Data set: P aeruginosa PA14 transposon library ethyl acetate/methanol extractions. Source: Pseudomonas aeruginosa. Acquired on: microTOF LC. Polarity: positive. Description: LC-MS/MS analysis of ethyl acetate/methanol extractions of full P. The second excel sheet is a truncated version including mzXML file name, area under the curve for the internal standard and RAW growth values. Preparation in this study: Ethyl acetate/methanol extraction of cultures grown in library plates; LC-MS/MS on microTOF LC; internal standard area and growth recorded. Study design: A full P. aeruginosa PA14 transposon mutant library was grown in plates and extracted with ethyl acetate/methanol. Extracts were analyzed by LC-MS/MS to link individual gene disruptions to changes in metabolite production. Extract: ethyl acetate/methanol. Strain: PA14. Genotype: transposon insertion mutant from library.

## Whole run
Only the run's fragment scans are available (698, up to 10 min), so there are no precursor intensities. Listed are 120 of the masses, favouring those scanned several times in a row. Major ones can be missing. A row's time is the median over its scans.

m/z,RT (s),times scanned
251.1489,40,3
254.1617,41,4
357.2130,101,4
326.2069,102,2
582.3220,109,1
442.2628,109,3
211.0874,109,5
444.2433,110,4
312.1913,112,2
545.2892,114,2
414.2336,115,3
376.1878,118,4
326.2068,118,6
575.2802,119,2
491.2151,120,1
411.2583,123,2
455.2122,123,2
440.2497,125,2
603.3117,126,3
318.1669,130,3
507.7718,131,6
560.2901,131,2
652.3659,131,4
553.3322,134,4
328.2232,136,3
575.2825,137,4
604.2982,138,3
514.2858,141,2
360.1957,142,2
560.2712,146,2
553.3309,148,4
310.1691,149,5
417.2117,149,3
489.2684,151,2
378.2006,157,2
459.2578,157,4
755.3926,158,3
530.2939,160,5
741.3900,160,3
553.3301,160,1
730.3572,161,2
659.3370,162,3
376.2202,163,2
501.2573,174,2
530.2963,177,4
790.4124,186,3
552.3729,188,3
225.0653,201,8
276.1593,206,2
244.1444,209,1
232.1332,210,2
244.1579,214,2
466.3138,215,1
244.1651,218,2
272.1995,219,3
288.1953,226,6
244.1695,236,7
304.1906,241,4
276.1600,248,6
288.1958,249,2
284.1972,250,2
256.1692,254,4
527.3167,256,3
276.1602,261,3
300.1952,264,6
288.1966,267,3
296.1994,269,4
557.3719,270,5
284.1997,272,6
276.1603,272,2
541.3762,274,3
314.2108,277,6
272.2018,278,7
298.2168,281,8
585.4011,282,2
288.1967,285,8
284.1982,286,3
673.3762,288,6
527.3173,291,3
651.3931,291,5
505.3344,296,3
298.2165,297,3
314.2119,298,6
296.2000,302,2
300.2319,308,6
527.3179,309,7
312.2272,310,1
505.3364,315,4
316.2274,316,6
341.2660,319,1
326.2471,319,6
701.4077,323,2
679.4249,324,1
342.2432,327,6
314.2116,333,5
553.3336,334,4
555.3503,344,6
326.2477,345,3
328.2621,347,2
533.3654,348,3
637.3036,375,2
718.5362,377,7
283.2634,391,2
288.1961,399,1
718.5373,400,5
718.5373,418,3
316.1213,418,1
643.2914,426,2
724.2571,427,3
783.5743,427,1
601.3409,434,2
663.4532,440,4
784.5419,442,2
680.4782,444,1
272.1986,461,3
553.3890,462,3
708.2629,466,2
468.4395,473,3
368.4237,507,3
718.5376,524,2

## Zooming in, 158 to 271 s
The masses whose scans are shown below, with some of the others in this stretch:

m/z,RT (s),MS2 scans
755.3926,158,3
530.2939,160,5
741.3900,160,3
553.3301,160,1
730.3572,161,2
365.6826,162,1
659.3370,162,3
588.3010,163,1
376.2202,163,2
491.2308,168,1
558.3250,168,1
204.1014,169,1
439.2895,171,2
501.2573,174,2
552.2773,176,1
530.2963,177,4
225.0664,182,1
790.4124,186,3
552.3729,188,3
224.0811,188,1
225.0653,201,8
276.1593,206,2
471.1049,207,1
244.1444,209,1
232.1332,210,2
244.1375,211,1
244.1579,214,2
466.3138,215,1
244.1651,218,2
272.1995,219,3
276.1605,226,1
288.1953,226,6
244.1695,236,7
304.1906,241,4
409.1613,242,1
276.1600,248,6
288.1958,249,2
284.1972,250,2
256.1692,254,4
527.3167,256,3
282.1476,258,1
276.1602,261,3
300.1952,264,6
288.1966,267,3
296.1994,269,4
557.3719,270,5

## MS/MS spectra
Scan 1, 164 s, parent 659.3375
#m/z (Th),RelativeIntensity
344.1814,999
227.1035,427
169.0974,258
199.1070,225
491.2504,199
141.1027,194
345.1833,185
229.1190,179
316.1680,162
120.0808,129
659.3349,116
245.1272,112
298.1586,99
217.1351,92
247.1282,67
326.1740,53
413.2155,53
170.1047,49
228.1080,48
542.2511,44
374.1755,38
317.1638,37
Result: Likely formula C32H46N6O9 ([M+H]+, ion C32H47N6O9+).
Fragment ions:
659.3349 precursor
542.2511 C28H36N3O8+
217.1351 C13H17N2O+
199.1070 C9H15N2O3+
170.1047 C6H12N5O+
169.0974 C8H13N2O2+
141.1027 C7H13N2O+
120.0808 C8H10N+
Possible structures for C32H46N6O9 [M+H]+ (probability):
CC(N)C(=O)N1CCCC1C(=O)NC(Cc1ccccc1)C(=O)N1CCCC1C(=O)NC(CCC(=O)O)C(=O)NC(C(=O)O)C(C)C (in silico) (22%)
not listed (78%)

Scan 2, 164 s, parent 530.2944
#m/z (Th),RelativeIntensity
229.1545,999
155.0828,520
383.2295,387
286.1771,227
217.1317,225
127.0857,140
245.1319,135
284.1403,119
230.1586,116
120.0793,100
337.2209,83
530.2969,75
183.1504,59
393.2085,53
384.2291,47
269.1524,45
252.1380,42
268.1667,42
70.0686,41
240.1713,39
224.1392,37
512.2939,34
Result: Likely formula C27H39N5O6 ([M+H]+, ion C27H40N5O6+).
Fragment ions:
530.2969 precursor
384.2291 C22H30N3O3+
252.1380 C17H18NO+
245.1319 C19H17+
229.1545 C11H21N2O3+
183.1504 C10H19N2O+
155.0828 C7H11N2O2+
127.0857 C6H11N2O+
120.0793 C8H10N+

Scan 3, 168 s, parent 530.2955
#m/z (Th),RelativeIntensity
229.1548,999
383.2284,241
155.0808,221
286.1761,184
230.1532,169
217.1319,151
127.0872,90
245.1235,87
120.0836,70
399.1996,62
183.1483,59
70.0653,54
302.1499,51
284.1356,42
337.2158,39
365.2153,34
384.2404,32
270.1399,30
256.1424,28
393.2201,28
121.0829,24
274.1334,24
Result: Likely formula C27H39N5O6 ([M+H]+, ion C27H40N5O6+).
Fragment ions:
399.1996 C21H27N4O4+
302.1499 C16H20N3O3+
286.1761 C13H24N3O4+
284.1356 C11H18N5O4+
245.1235 C9H17N4O4+
230.1532 C15H20NO+
229.1548 C11H21N2O3+
183.1483 C10H19N2O+
155.0808 C7H11N2O2+
127.0872 C6H11N2O+
70.0653 C4H8N+
Possible structures for C27H39N5O6 [M+H]+ (probability):
CCC(C)C(NC(=O)C1CCCN1C(=O)CNC(=O)C1CCCN1C(=O)C(N)Cc1ccccc1)C(=O)O (38%)
CC(C)CC(NC(=O)C1CCCN1C(=O)CNC(=O)C1CCCN1C(=O)C(N)Cc1ccccc1)C(=O)O (in silico) (12%)
not listed (50%)

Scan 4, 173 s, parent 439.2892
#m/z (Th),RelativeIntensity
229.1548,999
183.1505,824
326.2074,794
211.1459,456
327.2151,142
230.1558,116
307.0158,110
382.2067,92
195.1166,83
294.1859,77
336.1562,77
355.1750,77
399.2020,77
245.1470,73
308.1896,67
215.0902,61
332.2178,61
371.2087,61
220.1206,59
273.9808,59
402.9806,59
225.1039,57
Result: Likely formula C22H38N4O5 ([M+H]+, ion C22H39N4O5+). Likely class: Polypeptides.
Fragment ions:
332.2178 C15H30N3O5+
326.2074 C16H28N3O4+
294.1859 C20H24NO+
245.1470 C11H21N2O4+
229.1548 C11H21N2O3+
225.1039 C14H13N2O+
195.1166 C15H15+
183.1505 C10H19N2O+
Possible structures for C22H38N4O5 [M+H]+ (probability):
CC(C)CC(N)C(=O)N1CCCC1C(=O)N1CCCC1C(=O)NC(CC(C)C)C(=O)O (9%)
CCC(C)C(N)C(=O)N1CCCC1C(=O)N1CCCC1C(=O)NC(CC(C)C)C(=O)O (in silico) (7%)
CCC(C)C(NC(=O)C1CCCN1C(=O)C1CCCN1C(=O)C(N)CC(C)C)C(=O)O (in silico) (4%)
CCC(C)C(N)C(=O)N1CCCC1C(=O)N1CCCC1C(=O)NC(C(=O)O)C(C)CC (in silico) (4%)
not listed (76%)

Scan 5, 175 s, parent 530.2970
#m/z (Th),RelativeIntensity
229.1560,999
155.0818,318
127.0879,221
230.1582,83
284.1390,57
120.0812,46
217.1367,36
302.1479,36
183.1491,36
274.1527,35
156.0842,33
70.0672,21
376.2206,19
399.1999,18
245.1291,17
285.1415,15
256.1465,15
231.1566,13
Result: Likely formula C27H39N5O6 ([M+H]+, ion C27H40N5O6+). Likely class: Polypeptides.
Fragment ions:
284.1390 C16H18N3O2+
155.0818 C7H11N2O2+
127.0879 C6H11N2O+
120.0812 C8H10N+
Possible structures for C27H39N5O6 [M+H]+ (probability):
CCC(C)C(NC(=O)C1CCCN1C(=O)C(Cc1ccccc1)NC(=O)C1CCCN1C(=O)CN)C(=O)O (49%)
CC(C)CC(NC(=O)C1CCCN1C(=O)C(Cc1ccccc1)NC(=O)C1CCCN1C(=O)CN)C(=O)O (21%)
not listed (30%)

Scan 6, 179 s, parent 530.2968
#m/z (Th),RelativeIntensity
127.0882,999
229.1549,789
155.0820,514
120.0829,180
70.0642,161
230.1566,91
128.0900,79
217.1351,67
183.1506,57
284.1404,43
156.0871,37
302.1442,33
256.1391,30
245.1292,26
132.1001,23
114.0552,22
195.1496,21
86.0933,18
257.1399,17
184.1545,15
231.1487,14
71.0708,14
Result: Likely formula C27H39N5O6 ([M+H]+, ion C27H40N5O6+).
Fragment ions:
229.1549 C11H21N2O3+
217.1351 C13H17N2O+
183.1506 C10H19N2O+
155.0820 C7H11N2O2+
127.0882 C6H11N2O+
70.0642 C4H8N+
Possible structures for C27H39N5O6 [M+H]+ (probability):
CCC(C)C(NC(=O)C1CCCN1C(=O)C(Cc1ccccc1)NC(=O)C1CCCN1C(=O)CN)C(=O)O (49%)
CC(C)CC(NC(=O)C1CCCN1C(=O)C(Cc1ccccc1)NC(=O)C1CCCN1C(=O)CN)C(=O)O (21%)
not listed (30%)

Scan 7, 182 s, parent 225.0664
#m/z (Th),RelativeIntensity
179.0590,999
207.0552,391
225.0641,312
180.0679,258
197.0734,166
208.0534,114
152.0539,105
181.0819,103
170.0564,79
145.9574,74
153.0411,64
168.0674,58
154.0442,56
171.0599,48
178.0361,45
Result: Best structure, with high confidence: phenazine-1-carboxylic acid, O=C(O)c1cccc2nc3ccccc3nc12 (C13H8N2O2, [M+H]+).
Fragment ions:
225.0641 precursor
207.0552 C13H7N2O+ (H2O lost)
179.0590 C12H7N2+ (CH2O2 lost)
Possible structures for C13H8N2O2 [M+H]+ (probability):
phenazine-1-carboxylic acid, O=C(O)c1cccc2nc3ccccc3nc12 (93%)
not listed (7%)

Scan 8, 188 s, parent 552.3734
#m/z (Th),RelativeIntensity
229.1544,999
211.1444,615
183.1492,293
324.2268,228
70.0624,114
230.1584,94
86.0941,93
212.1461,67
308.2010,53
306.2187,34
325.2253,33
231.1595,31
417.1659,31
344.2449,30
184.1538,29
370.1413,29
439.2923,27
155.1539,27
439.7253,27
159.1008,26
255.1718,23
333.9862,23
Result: Likely formula C28H49N5O6 ([M+H]+, ion C28H50N5O6+).
Fragment ions:
229.1544 C11H21N2O3+
211.1444 C11H19N2O2+
183.1492 C10H19N2O+
Possible structures for C28H49N5O6 [M+H]+ (probability):
CC(C)CC(N)C(=O)N1CCCC1C(=O)NC(CC(C)C)C(=O)N1CCCC1C(=O)NC(CC(C)C)C(=O)O (33%)
CCC(C)C(N)C(=O)N1CCCC1C(=O)NC(C(=O)N1CCCC1C(=O)NC(C(=O)O)C(C)CC)C(C)CC (in silico) (10%)
not listed (57%)

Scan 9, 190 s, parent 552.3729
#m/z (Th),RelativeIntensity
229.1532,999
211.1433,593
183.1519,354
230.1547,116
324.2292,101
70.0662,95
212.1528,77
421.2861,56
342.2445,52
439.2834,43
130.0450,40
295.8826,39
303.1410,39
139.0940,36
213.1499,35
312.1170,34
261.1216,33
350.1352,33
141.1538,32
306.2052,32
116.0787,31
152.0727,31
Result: Likely formula C28H49N5O6 ([M+H]+, ion C28H50N5O6+).
Fragment ions:
421.2861 C27H37N2O2+
342.2445 C22H32NO2+
324.2292 C17H30N3O3+
229.1532 C11H21N2O3+
211.1433 C11H19N2O2+
70.0662 C4H8N+
Possible structures for C28H49N5O6 [M+H]+ (probability):
CC(C)CC(N)C(=O)N1CCCC1C(=O)NC(CC(C)C)C(=O)N1CCCC1C(=O)NC(CC(C)C)C(=O)O (17%)
CCC(C)C(N)C(=O)N1CCCC1C(=O)NC(C(=O)N1CCCC1C(=O)NC(C(=O)O)C(C)CC)C(C)CC (in silico) (16%)
not listed (67%)

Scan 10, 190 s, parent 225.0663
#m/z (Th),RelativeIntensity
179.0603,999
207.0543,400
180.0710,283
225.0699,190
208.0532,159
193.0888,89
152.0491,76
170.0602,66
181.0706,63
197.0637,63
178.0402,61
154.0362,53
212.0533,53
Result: Best structure, with high confidence: phenazine-1-carboxylic acid, O=C(O)c1cccc2nc3ccccc3nc12 (C13H8N2O2, [M+H]+).
Fragment ions:
207.0543 C13H7N2O+ (H2O lost)
179.0603 C12H7N2+ (CH2O2 lost)
170.0602 C11H8NO+ (C2HNO lost)
152.0491 C11H6N+ (C2H3NO2 lost)
Possible structures for C13H8N2O2 [M+H]+ (probability):
phenazine-1-carboxylic acid, O=C(O)c1cccc2nc3ccccc3nc12 (95%)
not listed (5%)

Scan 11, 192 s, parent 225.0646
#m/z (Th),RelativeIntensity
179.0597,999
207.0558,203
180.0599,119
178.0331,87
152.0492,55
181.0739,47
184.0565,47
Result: Best structure, with high confidence: phenazine-1-carboxylic acid, O=C(O)c1cccc2nc3ccccc3nc12 (C13H8N2O2, [M+H]+). Likely class: Diazanaphthalenes.
Fragment ions:
207.0558 C13H7N2O+ (H2O lost)
181.0739 C12H9N2+ (CO2 lost)
179.0597 C12H7N2+ (CH2O2 lost)
152.0492 C11H6N+ (C2H3NO2 lost)
Possible structures for C13H8N2O2 [M+H]+ (probability):
phenazine-1-carboxylic acid, O=C(O)c1cccc2nc3ccccc3nc12 (94%)
not listed (6%)

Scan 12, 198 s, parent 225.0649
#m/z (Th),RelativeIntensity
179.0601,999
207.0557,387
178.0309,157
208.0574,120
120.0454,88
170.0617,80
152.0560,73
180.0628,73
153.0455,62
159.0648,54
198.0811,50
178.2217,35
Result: Best structure, with high confidence: phenazine-1-carboxylic acid, O=C(O)c1cccc2nc3ccccc3nc12 (C13H8N2O2, [M+H]+).
Fragment ions:
207.0557 C13H7N2O+ (H2O lost)
179.0601 C12H7N2+ (CH2O2 lost)
170.0617 C11H8NO+ (C2HNO lost)
120.0454 C7H6NO+
Possible structures for C13H8N2O2 [M+H]+ (probability):
phenazine-1-carboxylic acid, O=C(O)c1cccc2nc3ccccc3nc12 (93%)
not listed (7%)

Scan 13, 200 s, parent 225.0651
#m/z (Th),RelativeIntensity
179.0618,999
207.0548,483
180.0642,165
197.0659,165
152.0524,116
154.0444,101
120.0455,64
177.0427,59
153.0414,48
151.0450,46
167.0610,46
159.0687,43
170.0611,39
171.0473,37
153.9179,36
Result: Best structure, with high confidence: phenazine-1-carboxylic acid, O=C(O)c1cccc2nc3ccccc3nc12 (C13H8N2O2, [M+H]+).
Fragment ions:
207.0548 C13H7N2O+ (H2O lost)
179.0618 C12H7N2+ (CH2O2 lost)
167.0610 C11H7N2+ (C2H2O2 lost)
120.0455 C7H6NO+
Possible structures for C13H8N2O2 [M+H]+ (probability):
phenazine-1-carboxylic acid, O=C(O)c1cccc2nc3ccccc3nc12 (93%)
not listed (7%)

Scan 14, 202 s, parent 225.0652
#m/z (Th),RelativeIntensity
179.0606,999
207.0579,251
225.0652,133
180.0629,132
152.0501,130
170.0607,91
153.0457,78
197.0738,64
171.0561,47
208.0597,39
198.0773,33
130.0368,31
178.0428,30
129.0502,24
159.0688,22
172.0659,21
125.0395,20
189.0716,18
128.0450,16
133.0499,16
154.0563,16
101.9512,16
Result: Best structure, with high confidence: phenazine-1-carboxylic acid, O=C(O)c1cccc2nc3ccccc3nc12 (C13H8N2O2, [M+H]+). Likely class: Diazanaphthalenes.
Fragment ions:
225.0652 precursor
179.0606 C12H7N2+ (CH2O2 lost)
171.0561 C10H7N2O+ (C3H2O lost)
170.0607 C11H8NO+ (C2HNO lost)
152.0501 C11H6N+ (C2H3NO2 lost)
Possible structures for C13H8N2O2 [M+H]+ (probability):
phenazine-1-carboxylic acid, O=C(O)c1cccc2nc3ccccc3nc12 (96%)
not listed (4%)

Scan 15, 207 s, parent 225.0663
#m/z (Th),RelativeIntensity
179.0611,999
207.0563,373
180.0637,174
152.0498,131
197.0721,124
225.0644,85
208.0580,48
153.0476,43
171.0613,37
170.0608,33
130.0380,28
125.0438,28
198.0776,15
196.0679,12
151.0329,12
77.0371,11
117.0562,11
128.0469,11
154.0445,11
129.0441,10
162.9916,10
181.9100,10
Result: Best structure, with high confidence: phenazine-1-carboxylic acid, O=C(O)c1cccc2nc3ccccc3nc12 (C13H8N2O2, [M+H]+). Likely class: Diazanaphthalenes.
Fragment ions:
225.0644 precursor
207.0563 C13H7N2O+ (H2O lost)
197.0721 C12H9N2O+ (CO lost)
179.0611 C12H7N2+ (CH2O2 lost)
152.0498 C11H6N+ (C2H3NO2 lost)
Possible structures for C13H8N2O2 [M+H]+ (probability):
phenazine-1-carboxylic acid, O=C(O)c1cccc2nc3ccccc3nc12 (94%)
not listed (6%)

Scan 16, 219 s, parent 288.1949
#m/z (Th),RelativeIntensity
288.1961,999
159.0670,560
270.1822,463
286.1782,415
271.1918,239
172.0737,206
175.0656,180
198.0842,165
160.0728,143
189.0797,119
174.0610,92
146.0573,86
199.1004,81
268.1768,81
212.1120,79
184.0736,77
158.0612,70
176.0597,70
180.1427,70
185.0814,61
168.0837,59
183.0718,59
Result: Ion formula C18H26NO2+; adduct and structure open.
Fragment ions:
288.1961 precursor
270.1822 C18H24NO+ (H2O lost)
172.0737 C11H10NO+
158.0612 C10H8NO+

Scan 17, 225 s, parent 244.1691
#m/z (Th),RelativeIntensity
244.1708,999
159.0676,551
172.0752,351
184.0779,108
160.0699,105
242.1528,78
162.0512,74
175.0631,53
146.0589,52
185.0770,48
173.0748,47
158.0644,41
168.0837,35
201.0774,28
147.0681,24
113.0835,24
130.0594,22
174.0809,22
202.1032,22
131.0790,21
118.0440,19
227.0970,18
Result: Best structure, with high confidence: HHQ, CCCCCCCc1cc(=O)c2ccccc2[nH]1 (C16H21NO, [M+H]+).
Fragment ions:
244.1708 precursor
172.0752 C11H10NO+ (*CCc1cc(=O)c2ccccc2[nH]1)
146.0589 C9H8NO+ (*c1cc(=O)c2ccccc2[nH]1)
Possible structures for C16H21NO [M+H]+ (probability):
HHQ, CCCCCCCc1cc(=O)c2ccccc2[nH]1 (90%)
not listed (10%)

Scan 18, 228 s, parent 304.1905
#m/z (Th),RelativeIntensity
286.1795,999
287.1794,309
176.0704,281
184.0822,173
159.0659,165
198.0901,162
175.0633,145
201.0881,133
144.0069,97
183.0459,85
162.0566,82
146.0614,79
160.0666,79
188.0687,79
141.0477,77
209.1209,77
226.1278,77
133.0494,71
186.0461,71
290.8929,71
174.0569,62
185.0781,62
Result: Ion formula C18H26NO3+; adduct and structure open.
Fragment ions:
286.1795 C18H24NO2+ (H2O lost)
188.0687 C11H10NO2+
176.0704 C10H10NO2+
174.0569 C10H8NO2+
162.0566 C9H8NO2+
146.0614 C9H8NO+

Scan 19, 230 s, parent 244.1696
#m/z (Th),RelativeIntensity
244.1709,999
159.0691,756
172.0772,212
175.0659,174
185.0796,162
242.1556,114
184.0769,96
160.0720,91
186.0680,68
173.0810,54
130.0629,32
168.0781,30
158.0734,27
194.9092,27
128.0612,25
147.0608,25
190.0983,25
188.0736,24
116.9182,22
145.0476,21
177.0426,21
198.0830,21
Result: Best structure, with high confidence: HHQ, CCCCCCCc1cc(=O)c2ccccc2[nH]1 (C16H21NO, [M+H]+).
Fragment ions:
244.1709 precursor
172.0772 C11H10NO+ (*CCc1cc(=O)c2ccccc2[nH]1)
Possible structures for C16H21NO [M+H]+ (probability):
HHQ, CCCCCCCc1cc(=O)c2ccccc2[nH]1 (93%)
not listed (7%)

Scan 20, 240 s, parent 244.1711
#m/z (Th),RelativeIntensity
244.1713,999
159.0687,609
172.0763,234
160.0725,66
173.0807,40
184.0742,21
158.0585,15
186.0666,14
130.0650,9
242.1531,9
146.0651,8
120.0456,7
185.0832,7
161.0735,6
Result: Best structure, with high confidence: HHQ, CCCCCCCc1cc(=O)c2ccccc2[nH]1 (C16H21NO, [M+H]+).
Fragment ions:
244.1713 precursor
172.0763 C11H10NO+ (*CCc1cc(=O)c2ccccc2[nH]1)
Possible structures for C16H21NO [M+H]+ (probability):
HHQ, CCCCCCCc1cc(=O)c2ccccc2[nH]1 (100%)
not listed (0%)

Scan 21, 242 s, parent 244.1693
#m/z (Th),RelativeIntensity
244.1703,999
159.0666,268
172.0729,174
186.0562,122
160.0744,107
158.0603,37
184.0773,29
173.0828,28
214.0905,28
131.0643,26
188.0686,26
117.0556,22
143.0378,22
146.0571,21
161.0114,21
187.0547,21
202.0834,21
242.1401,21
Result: Best structure, with high confidence: HHQ, CCCCCCCc1cc(=O)c2ccccc2[nH]1 (C16H21NO, [M+H]+).
Fragment ions:
244.1703 precursor
160.0744 C10H10NO+ (*Cc1cc(=O)c2ccccc2[nH]1)
158.0603 C10H8NO+ (*Cc1cc(=O)c2ccccc2[nH]1)
Possible structures for C16H21NO [M+H]+ (probability):
HHQ, CCCCCCCc1cc(=O)c2ccccc2[nH]1 (93%)
not listed (7%)

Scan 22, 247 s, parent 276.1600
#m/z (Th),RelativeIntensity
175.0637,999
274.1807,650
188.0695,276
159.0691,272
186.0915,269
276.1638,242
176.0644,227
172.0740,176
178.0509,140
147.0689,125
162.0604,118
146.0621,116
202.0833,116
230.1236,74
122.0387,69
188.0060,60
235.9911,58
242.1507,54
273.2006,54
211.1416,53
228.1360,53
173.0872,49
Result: Ion formula C16H22NO3+; adduct and structure open.
Fragment ions:
228.1360 C15H18NO+ (CH4O2 lost)
188.0695 C11H10NO2+ (C5H12O lost)
186.0915 C12H12NO+ (C4H10O2 lost)
178.0509 C9H8NO3+ (C7H14 lost)
172.0740 C11H10NO+

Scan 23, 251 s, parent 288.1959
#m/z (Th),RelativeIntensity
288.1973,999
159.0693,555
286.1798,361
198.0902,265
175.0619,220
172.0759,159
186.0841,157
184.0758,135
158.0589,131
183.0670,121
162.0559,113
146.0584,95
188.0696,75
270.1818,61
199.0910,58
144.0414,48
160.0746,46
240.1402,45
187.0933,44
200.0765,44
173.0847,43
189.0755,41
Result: Ion formula C18H26NO2+; adduct and structure open. Likely class: Quinolines and derivatives.
Fragment ions:
288.1973 precursor
240.1402 C16H18NO+
188.0696 C11H10NO2+
172.0759 C11H10NO+
162.0559 C9H8NO2+
158.0589 C10H8NO+
146.0584 C9H8NO+

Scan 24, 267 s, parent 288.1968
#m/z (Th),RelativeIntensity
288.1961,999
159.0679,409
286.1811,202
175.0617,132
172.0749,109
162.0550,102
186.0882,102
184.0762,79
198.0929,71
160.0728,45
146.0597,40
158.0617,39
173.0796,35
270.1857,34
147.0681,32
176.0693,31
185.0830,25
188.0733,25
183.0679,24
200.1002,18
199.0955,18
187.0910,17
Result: Ion formula C18H26NO2+; adduct and structure open.
Fragment ions:
288.1961 precursor
270.1857 C18H24NO+ (H2O lost)
176.0693 C10H10NO2+
172.0749 C11H10NO+
162.0550 C9H8NO2+
158.0617 C10H8NO+
146.0597 C9H8NO+

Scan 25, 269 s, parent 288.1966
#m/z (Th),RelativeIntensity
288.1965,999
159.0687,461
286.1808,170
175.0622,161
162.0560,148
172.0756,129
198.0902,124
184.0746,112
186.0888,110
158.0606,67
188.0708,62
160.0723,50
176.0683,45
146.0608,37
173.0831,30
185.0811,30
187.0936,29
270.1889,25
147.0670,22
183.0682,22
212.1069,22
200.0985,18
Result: Ion formula C18H26NO2+; adduct and structure open.
Fragment ions:
288.1965 precursor
188.0708 C11H10NO2+
172.0756 C11H10NO+
162.0560 C9H8NO2+
158.0606 C10H8NO+
146.0608 C9H8NO+

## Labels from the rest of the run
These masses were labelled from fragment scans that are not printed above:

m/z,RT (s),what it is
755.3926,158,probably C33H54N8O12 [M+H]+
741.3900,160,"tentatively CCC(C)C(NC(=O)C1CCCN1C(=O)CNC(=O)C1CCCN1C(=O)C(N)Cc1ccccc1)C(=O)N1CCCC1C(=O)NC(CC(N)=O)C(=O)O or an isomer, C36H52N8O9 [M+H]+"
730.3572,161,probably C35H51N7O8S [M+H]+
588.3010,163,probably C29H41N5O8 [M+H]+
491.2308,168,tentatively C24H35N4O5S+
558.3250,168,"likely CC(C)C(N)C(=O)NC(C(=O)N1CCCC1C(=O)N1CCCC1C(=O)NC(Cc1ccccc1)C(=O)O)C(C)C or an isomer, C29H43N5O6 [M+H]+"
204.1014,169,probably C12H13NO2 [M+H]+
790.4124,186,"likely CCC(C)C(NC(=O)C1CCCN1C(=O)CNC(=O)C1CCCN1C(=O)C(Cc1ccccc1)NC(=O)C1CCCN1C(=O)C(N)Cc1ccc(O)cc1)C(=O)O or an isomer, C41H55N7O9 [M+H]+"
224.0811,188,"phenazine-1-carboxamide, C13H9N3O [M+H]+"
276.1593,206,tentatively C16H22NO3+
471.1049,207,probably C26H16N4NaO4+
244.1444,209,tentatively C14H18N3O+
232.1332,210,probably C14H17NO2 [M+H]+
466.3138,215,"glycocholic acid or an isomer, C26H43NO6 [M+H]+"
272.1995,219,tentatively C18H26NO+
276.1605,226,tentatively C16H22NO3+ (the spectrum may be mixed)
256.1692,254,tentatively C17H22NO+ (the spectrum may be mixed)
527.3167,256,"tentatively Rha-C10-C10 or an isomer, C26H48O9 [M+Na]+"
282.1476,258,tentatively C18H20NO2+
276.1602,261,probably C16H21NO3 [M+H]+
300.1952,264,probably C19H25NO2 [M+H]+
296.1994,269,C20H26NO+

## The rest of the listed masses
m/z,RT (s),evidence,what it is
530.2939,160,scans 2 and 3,probably C27H39N5O6 [M+H]+
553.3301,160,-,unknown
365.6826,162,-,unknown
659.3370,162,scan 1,probably C32H46N6O9 [M+H]+
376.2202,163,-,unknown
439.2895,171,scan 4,probably C22H38N4O5 [M+H]+
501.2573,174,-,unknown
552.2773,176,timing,probably [M+Na]+ of the molecule that gives 530.2963 (C27H39N5O6)
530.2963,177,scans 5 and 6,probably C27H39N5O6 [M+H]+
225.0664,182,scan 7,"phenazine-1-carboxylic acid, C13H8N2O2 [M+H]+"
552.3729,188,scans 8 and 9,probably C28H49N5O6 [M+H]+
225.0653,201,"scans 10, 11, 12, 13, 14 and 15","phenazine-1-carboxylic acid, C13H8N2O2 [M+H]+"
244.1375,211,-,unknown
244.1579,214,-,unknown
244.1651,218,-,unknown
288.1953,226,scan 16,C18H26NO2+
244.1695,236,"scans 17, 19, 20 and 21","HHQ, C16H21NO [M+H]+"
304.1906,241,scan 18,C18H26NO3+
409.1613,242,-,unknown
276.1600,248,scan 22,C16H22NO3+
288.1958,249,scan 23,C18H26NO2+
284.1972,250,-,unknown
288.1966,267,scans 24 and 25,C18H26NO2+
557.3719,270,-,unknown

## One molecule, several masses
- At 177 s, 2 masses probably come from one molecule, C27H39N5O6: 530.2963 [M+H]+ and 552.2773 [M+Na]+.